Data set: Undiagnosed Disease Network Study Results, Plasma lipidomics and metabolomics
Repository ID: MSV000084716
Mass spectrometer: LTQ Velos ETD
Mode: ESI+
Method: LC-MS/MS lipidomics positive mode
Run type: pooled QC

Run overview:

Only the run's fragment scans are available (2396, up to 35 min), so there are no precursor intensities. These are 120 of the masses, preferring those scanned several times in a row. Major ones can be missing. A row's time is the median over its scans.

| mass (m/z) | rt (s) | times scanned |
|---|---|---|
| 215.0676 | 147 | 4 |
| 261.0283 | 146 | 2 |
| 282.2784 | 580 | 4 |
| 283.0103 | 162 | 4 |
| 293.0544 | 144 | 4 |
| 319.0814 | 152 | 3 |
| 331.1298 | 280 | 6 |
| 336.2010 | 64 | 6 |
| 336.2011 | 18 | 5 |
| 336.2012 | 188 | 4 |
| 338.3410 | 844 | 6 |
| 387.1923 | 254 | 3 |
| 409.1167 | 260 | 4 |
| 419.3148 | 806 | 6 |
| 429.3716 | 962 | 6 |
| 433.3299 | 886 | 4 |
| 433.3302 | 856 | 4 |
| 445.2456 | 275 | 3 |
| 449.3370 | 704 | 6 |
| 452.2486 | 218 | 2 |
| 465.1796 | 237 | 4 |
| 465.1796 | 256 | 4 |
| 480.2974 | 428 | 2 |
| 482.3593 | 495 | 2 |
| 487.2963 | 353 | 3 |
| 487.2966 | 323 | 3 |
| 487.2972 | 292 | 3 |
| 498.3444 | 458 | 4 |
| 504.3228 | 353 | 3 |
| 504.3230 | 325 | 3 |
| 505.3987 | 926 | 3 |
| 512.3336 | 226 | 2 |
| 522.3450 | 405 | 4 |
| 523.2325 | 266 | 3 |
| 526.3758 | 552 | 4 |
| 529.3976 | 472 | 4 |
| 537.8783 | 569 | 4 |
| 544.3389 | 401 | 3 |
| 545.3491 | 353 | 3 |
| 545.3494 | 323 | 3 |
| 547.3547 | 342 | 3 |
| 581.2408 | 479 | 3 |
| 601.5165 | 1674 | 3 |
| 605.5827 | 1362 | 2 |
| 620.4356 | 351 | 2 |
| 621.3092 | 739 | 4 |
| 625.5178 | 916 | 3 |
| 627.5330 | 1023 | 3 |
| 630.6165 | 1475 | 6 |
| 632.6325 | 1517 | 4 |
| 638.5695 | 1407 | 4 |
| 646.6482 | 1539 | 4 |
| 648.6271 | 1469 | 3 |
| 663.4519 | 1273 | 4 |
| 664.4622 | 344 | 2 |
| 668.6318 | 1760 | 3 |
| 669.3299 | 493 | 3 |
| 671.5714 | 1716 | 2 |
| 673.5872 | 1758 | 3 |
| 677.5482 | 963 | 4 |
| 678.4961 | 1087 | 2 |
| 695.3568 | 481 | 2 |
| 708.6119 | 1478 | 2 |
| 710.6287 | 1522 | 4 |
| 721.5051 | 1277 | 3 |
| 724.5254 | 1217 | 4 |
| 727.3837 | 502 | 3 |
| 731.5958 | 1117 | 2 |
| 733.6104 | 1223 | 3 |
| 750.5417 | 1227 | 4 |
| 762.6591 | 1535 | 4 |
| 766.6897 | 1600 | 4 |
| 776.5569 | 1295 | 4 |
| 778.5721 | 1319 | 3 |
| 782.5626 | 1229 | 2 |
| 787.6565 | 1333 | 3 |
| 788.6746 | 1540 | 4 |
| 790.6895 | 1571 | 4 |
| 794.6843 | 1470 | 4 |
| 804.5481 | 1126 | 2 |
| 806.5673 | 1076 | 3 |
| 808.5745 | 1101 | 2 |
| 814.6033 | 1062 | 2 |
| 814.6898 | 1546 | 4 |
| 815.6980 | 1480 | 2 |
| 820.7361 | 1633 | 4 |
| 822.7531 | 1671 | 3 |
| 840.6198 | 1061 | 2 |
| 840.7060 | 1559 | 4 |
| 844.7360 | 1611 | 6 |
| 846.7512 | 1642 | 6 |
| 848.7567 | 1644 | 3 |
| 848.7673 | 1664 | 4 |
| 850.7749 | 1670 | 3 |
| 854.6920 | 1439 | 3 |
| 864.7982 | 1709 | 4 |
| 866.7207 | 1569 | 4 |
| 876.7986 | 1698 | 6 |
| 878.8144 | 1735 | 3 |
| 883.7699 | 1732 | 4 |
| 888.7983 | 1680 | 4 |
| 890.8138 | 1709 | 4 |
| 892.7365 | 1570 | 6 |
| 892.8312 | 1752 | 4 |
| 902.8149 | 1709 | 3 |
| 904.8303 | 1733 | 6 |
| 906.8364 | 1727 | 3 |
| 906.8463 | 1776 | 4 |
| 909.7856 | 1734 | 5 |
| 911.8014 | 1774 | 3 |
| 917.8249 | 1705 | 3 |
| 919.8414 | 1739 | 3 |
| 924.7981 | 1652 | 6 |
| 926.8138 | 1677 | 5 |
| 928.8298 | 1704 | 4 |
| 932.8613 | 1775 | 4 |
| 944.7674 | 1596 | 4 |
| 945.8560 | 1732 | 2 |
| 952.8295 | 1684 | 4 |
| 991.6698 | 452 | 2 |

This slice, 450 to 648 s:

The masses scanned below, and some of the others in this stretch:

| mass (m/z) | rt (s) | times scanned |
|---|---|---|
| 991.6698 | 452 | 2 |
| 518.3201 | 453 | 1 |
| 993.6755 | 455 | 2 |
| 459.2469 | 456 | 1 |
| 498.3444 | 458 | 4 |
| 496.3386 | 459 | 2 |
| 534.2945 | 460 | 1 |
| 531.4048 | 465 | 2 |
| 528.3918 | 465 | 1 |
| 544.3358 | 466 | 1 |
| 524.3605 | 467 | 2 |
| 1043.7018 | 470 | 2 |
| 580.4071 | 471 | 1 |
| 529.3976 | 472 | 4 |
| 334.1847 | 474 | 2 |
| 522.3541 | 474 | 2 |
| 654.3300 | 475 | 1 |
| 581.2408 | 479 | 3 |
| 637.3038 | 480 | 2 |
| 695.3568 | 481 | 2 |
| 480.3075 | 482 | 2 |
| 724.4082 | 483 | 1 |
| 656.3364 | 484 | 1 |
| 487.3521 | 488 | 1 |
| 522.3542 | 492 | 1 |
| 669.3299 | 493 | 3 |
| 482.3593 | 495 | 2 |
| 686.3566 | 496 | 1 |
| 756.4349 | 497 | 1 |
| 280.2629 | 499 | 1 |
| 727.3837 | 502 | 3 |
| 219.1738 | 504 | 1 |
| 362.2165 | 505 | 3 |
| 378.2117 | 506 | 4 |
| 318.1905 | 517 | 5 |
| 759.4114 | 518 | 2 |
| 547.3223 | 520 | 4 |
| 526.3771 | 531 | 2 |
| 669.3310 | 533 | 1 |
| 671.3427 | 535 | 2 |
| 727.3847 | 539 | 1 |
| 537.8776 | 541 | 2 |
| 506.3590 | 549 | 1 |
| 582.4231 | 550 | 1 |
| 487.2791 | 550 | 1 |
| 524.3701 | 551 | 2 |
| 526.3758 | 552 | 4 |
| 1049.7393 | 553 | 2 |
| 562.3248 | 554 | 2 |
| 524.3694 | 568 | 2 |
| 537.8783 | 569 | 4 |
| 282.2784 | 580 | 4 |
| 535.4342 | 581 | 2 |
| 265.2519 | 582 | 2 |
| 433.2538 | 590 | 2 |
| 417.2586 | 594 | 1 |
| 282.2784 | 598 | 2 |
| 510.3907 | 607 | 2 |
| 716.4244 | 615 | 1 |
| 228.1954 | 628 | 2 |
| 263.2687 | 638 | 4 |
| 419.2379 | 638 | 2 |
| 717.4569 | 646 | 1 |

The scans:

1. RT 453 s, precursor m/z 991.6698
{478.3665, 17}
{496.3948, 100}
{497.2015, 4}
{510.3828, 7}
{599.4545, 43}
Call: Composition C48H101N2O14P2+; not identified further. This scan alone may not settle the call.
Annotated peaks: 599.4545 = C31H69O6P2+

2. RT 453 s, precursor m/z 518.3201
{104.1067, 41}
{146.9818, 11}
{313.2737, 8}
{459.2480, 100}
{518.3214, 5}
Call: Likely the lipid LPC 16:0 (C24H50NO7P, [M+Na]+).
Annotated peaks: 104.1067 = C5H14NO+ | 146.9818 = C2H5NaO4P+ | 313.2737 = C19H37O3+ | 459.2480 = C21H41NaO7P+ (C3H9N lost) | 518.3214 = C24H50NNaO7P+ (precursor)

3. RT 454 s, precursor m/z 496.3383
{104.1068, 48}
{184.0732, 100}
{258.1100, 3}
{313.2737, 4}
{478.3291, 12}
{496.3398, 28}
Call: lysophosphatidylcholine; LPC 16:0; C24H50NO7P; [M+H]+.
Annotated peaks: 104.1068 = C5H14NO+ | 184.0732 = C5H15NO4P+ | 313.2737 = C19H37O3+ | 478.3291 = C24H49NO6P+ (H2O lost) | 496.3398 = C24H51NO7P+ (precursor)

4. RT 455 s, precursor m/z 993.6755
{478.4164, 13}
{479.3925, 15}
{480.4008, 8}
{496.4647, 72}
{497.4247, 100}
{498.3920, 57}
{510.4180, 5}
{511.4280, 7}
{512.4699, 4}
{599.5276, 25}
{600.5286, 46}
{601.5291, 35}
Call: Best ion formula, uncertain: C48H101N2O14P2+. The selected precursor is its M+2 isotope peak.

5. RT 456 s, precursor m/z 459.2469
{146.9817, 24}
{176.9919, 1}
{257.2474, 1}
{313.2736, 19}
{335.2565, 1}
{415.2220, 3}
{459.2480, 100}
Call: [M+Na]+ of C21H41O7P; a weak lead is C=COP(=O)(O)OCC(O)COC(=O)CCCCCCCCCCCCCCC or something close to it.
Annotated peaks: 146.9817 = C2H5NaO4P+ | 313.2736 = C19H37O3+ | 459.2480 = C21H41NaO7P+ (precursor)
Possible structures for C21H41O7P [M+Na]+ (probability): 0.25 C=COP(=O)(O)OCC(O)COC(=O)CCCCCCCCCCCCCCC | 0.10 CCCCCCCCCCCCCCCC(=O)OCC(O)COP1(=O)OCCO1 (in silico) | 0.65 none of these

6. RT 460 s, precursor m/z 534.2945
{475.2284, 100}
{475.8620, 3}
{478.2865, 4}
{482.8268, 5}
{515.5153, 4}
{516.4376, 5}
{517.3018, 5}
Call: Elutes with scan 3, and together they fit one molecule, C24H50NO7P, as [M+H]+ there and [M+K]+ here. The ion is then C24H50KNO7P+.

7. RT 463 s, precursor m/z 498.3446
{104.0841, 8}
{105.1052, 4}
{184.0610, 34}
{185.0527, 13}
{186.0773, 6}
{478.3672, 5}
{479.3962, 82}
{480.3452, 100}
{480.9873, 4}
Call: Best ion formula, uncertain: C24H51NO7P+. The selected precursor is its M+2 isotope peak.

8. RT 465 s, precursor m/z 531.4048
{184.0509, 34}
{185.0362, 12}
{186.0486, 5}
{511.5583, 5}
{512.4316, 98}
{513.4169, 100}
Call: Best ion formula, uncertain: C33H55O5+. This scan alone may not settle the call. Much of the strong signal is not assigned to this ion.

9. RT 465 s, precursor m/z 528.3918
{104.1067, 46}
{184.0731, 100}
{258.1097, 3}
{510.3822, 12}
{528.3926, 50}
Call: Mass differences fit H2O to 510.3822. Fragments with one fitting formula: 104.1067 C5H14NO+.

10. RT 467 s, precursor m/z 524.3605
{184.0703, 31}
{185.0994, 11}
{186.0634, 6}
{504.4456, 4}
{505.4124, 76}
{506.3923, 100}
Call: Composition C26H53NO7P+; not identified further. The selected precursor is its M+2 isotope peak.

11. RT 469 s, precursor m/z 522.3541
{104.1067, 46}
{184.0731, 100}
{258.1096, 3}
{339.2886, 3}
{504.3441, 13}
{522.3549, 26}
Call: [M+H]+ of LPC 18:1, C26H52NO7P (rule-based lipid annotation). Double-bond position and branching are not determined.
Annotated peaks: 104.1067 = C5H14NO+ | 184.0731 = C5H15NO4P+ | 504.3441 = C26H51NO6P+ (H2O lost) | 522.3549 = C26H53NO7P+ (precursor)

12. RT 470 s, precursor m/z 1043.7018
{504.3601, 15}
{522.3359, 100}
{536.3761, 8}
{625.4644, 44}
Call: Elutes with scan 11, and together they fit one molecule, C26H52NO7P, as [M+H]+ there and [2M+H]+ here. So this ion is probably C52H105N2O14P2+.

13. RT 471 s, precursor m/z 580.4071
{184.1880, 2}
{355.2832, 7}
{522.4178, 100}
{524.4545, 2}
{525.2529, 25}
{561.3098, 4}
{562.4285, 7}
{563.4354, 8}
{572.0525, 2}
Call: Best ion formula, uncertain: C28H59N3O7P+. This scan alone may not settle the call.

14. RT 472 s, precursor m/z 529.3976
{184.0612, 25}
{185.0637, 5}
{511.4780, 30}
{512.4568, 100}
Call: Best ion formula, uncertain: C32H53N2O4+. This scan alone may not settle the call. Much of the strong signal is not assigned to this ion.

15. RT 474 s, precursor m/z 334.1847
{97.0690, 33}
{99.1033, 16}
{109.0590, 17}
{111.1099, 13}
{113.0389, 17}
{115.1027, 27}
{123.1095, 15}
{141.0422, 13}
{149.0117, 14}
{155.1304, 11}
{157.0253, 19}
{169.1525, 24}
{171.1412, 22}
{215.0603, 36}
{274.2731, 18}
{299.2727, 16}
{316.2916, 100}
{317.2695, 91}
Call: Composition C15H28NO7+; not identified further. This scan alone may not settle the call.

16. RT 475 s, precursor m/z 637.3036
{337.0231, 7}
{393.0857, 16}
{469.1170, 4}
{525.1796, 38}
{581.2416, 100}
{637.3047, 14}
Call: Best ion formula, uncertain: C33H51O8P2+. This ion alone may not settle the call.
Annotated peaks: 337.0231 = C11H15O8P2+ | 393.0857 = C15H23O8P2+ | 469.1170 = C21H27O8P2+ | 525.1796 = C25H35O8P2+ | 581.2416 = C29H43O8P2+ (C4H8 lost) | 637.3047 = C33H51O8P2+ (precursor)

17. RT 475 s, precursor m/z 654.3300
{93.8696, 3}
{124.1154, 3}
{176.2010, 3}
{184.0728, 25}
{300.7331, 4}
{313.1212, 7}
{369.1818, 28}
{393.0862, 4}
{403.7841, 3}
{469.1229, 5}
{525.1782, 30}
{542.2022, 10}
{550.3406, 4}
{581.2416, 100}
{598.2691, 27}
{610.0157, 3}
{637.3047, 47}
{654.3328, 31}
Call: Best ion formula, uncertain: C33H54NO8P2+.
Annotated peaks: 184.0728 = C5H15NO4P+ | 313.1212 = C22H17O2+ | 369.1818 = C19H30O5P+ | 393.0862 = C15H23O8P2+ | 525.1782 = C25H35O8P2+ | 581.2416 = C29H43O8P2+ (C4H11N lost) | 598.2691 = C29H46NO8P2+ (C4H8 lost) | 637.3047 = C33H51O8P2+ (NH3 lost) | 654.3328 = C33H54NO8P2+ (precursor)

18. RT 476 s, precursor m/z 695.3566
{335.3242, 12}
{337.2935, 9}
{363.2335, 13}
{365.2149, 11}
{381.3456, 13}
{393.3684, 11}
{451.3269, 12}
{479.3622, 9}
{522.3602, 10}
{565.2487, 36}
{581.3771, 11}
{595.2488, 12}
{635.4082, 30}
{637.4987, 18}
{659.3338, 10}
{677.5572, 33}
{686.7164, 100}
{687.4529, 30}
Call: Best ion formula, uncertain: C35H57N2O8P2+. This ion alone may not settle the call.

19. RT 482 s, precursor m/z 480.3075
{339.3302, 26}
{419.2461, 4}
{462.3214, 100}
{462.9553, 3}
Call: Composition C23H47NO7P+; not identified further. This scan alone may not settle the call. Much of the strong signal is not assigned to this ion.

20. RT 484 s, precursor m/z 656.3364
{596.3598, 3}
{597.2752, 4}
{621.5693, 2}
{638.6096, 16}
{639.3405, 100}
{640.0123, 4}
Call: Best ion formula, uncertain: C33H54NO8P2+. The selected precursor is its M+2 isotope peak.

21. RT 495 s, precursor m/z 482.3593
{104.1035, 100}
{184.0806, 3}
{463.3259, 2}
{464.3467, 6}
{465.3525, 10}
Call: Best ion formula, uncertain: C24H53NO6P+. Much of the strong signal is not assigned to this ion.

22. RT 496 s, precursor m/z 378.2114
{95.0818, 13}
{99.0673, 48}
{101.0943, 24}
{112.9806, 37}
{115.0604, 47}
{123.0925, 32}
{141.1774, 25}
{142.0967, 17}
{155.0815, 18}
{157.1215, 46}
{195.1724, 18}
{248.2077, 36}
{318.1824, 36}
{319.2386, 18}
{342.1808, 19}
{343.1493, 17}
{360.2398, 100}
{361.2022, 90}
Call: Fragments with one fitting formula: 155.0815 C7H11N2O2+, 142.0967 C6H12N3O+.

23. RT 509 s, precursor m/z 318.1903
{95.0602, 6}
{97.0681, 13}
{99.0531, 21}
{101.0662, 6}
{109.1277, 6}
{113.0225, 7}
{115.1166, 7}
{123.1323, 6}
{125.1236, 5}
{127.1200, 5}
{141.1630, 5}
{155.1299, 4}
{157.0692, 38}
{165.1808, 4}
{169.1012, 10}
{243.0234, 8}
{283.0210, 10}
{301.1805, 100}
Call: Best ion formula, uncertain: C15H28NO6+. This scan alone may not settle the call. Much of the strong signal is not assigned to this ion.

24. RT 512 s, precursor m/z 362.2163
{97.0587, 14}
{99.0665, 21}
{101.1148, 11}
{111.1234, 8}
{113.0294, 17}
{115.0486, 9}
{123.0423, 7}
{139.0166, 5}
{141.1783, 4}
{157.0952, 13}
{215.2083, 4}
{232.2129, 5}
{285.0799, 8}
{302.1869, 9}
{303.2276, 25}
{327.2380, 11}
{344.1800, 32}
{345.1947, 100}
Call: Composition C17H32NO7+; not identified further. This scan alone may not settle the call.

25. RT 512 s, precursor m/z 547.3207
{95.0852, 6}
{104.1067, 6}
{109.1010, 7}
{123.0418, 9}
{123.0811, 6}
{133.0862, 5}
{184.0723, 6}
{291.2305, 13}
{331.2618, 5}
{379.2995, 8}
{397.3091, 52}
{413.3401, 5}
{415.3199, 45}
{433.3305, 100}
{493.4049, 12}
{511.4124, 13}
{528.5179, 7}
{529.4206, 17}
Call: Fragments with one fitting formula: 133.0862 C6H13O3+, 109.1010 C8H13+, 104.1067 C5H14NO+, 95.0852 C7H11+.

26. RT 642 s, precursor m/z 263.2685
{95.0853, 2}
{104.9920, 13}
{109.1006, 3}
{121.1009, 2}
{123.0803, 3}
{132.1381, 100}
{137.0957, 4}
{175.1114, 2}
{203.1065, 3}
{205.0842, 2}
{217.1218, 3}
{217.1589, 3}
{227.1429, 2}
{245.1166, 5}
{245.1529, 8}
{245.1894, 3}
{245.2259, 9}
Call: Best ion formula, uncertain: C14H35N2O2+.
Annotated peaks: 132.1381 = C7H18NO+

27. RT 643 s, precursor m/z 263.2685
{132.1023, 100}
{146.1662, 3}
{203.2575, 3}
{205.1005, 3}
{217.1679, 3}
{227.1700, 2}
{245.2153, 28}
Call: Best ion formula, uncertain: C14H35N2O2+. This scan alone may not settle the call.
Annotated peaks: 132.1023 = C6H14NO2+

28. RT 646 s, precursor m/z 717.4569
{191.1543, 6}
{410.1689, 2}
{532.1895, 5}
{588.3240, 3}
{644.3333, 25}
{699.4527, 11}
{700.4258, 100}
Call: Best ion formula, uncertain: C42H61N4O6+. This scan alone may not settle the call.

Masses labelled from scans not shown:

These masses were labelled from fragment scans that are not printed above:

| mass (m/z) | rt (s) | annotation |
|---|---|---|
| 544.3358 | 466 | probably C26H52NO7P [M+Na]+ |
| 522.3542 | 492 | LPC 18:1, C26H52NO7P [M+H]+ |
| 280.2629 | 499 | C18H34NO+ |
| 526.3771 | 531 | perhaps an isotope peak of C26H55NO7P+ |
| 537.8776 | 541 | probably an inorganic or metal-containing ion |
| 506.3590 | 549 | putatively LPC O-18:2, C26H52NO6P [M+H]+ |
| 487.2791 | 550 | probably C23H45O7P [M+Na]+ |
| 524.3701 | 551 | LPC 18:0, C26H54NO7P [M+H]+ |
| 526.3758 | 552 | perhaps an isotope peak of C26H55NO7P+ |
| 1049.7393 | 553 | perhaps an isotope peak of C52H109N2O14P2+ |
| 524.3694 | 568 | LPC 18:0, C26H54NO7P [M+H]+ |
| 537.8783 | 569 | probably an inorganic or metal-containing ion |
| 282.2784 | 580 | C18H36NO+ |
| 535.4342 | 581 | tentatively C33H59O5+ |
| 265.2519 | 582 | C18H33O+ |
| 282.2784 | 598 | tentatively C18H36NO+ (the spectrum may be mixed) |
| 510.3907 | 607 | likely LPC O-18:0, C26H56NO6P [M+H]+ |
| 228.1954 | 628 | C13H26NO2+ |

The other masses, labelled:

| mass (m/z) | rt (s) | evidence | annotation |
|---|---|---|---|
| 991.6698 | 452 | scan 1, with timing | probably [2M+H]+ of the molecule that gives 518.3201 (likely LPC 16:0) |
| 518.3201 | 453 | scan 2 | likely LPC 16:0, C24H50NO7P [M+Na]+ |
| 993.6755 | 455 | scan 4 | perhaps an isotope peak of C48H101N2O14P2+ |
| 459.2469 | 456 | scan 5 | tentatively C=COP(=O)(O)OCC(O)COC(=O)CCCCCCCCCCCCCCC or an isomer, C21H41O7P [M+Na]+ |
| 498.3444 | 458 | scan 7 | perhaps an isotope peak of C24H51NO7P+ |
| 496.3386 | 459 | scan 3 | LPC 16:0, C24H50NO7P [M+H]+ |
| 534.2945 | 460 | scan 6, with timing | probably [M+K]+ of the molecule that gives 496.3386 (LPC 16:0) |
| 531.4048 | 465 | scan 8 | tentatively C33H55O5+ (the spectrum may be mixed) |
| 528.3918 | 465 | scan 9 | unassigned |
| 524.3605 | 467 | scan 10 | perhaps an isotope peak of C26H53NO7P+ |
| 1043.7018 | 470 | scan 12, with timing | probably [2M+H]+ of the molecule that gives 522.3541 (LPC 18:1) |
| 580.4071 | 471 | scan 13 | tentatively C28H59N3O7P+ |
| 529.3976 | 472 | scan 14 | tentatively C32H53N2O4+ (the spectrum may be mixed) |
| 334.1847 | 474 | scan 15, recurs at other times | probably C15H28NO7+ (perhaps background, or a peak's tail) |
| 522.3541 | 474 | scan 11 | LPC 18:1, C26H52NO7P [M+H]+ |
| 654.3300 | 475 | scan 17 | tentatively C33H54NO8P2+ |
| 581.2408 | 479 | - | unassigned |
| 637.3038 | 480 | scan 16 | tentatively C33H51O8P2+ |
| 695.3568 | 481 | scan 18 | tentatively C35H57N2O8P2+ |
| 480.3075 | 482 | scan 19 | probably C23H47NO7P+ (the spectrum may be mixed) |
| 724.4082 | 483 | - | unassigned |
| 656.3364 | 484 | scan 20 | perhaps an isotope peak of C33H54NO8P2+ |
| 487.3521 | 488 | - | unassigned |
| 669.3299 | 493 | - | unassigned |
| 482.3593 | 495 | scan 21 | tentatively C24H53NO6P+ (the spectrum may be mixed) |
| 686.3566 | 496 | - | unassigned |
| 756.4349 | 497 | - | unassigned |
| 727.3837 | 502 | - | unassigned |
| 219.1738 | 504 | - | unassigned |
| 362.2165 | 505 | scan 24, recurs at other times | probably C17H32NO7+ (perhaps background, or a peak's tail) |
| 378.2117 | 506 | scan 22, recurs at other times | unassigned (perhaps background, or a peak's tail) |
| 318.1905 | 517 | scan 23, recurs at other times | tentatively C15H28NO6+ (the spectrum may be mixed) (perhaps background, or a peak's tail) |
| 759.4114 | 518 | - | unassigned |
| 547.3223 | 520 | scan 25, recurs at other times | unassigned (perhaps background, or a peak's tail) |
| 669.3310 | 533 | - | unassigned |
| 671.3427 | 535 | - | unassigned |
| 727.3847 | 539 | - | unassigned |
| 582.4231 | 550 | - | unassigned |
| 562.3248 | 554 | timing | probably [M+K]+ of the molecule that gives 524.3701 (LPC 18:0) |
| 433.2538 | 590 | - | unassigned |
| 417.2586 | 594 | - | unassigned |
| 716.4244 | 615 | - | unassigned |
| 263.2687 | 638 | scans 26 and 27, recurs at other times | tentatively C14H35N2O2+ (perhaps background, or a peak's tail) |
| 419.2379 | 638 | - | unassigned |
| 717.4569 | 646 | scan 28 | tentatively C42H61N4O6+ |

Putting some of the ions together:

- At 453 s, 2 masses probably come from one molecule, likely LPC 16:0 (C24H50NO7P): 518.3201 [M+Na]+ and 991.6698 [2M+H]+.
- At 459 s, 2 masses probably come from one molecule, LPC 16:0 (C24H50NO7P): 496.3386 [M+H]+ and 534.2945 [M+K]+.
- At 474 s, 2 masses probably come from one molecule, LPC 18:1 (C26H52NO7P): 522.3541 [M+H]+ and 1043.7018 [2M+H]+.
- At 551 s, 2 masses probably come from one molecule, LPC 18:0 (C26H54NO7P): 524.3701 [M+H]+ and 562.3248 [M+K]+.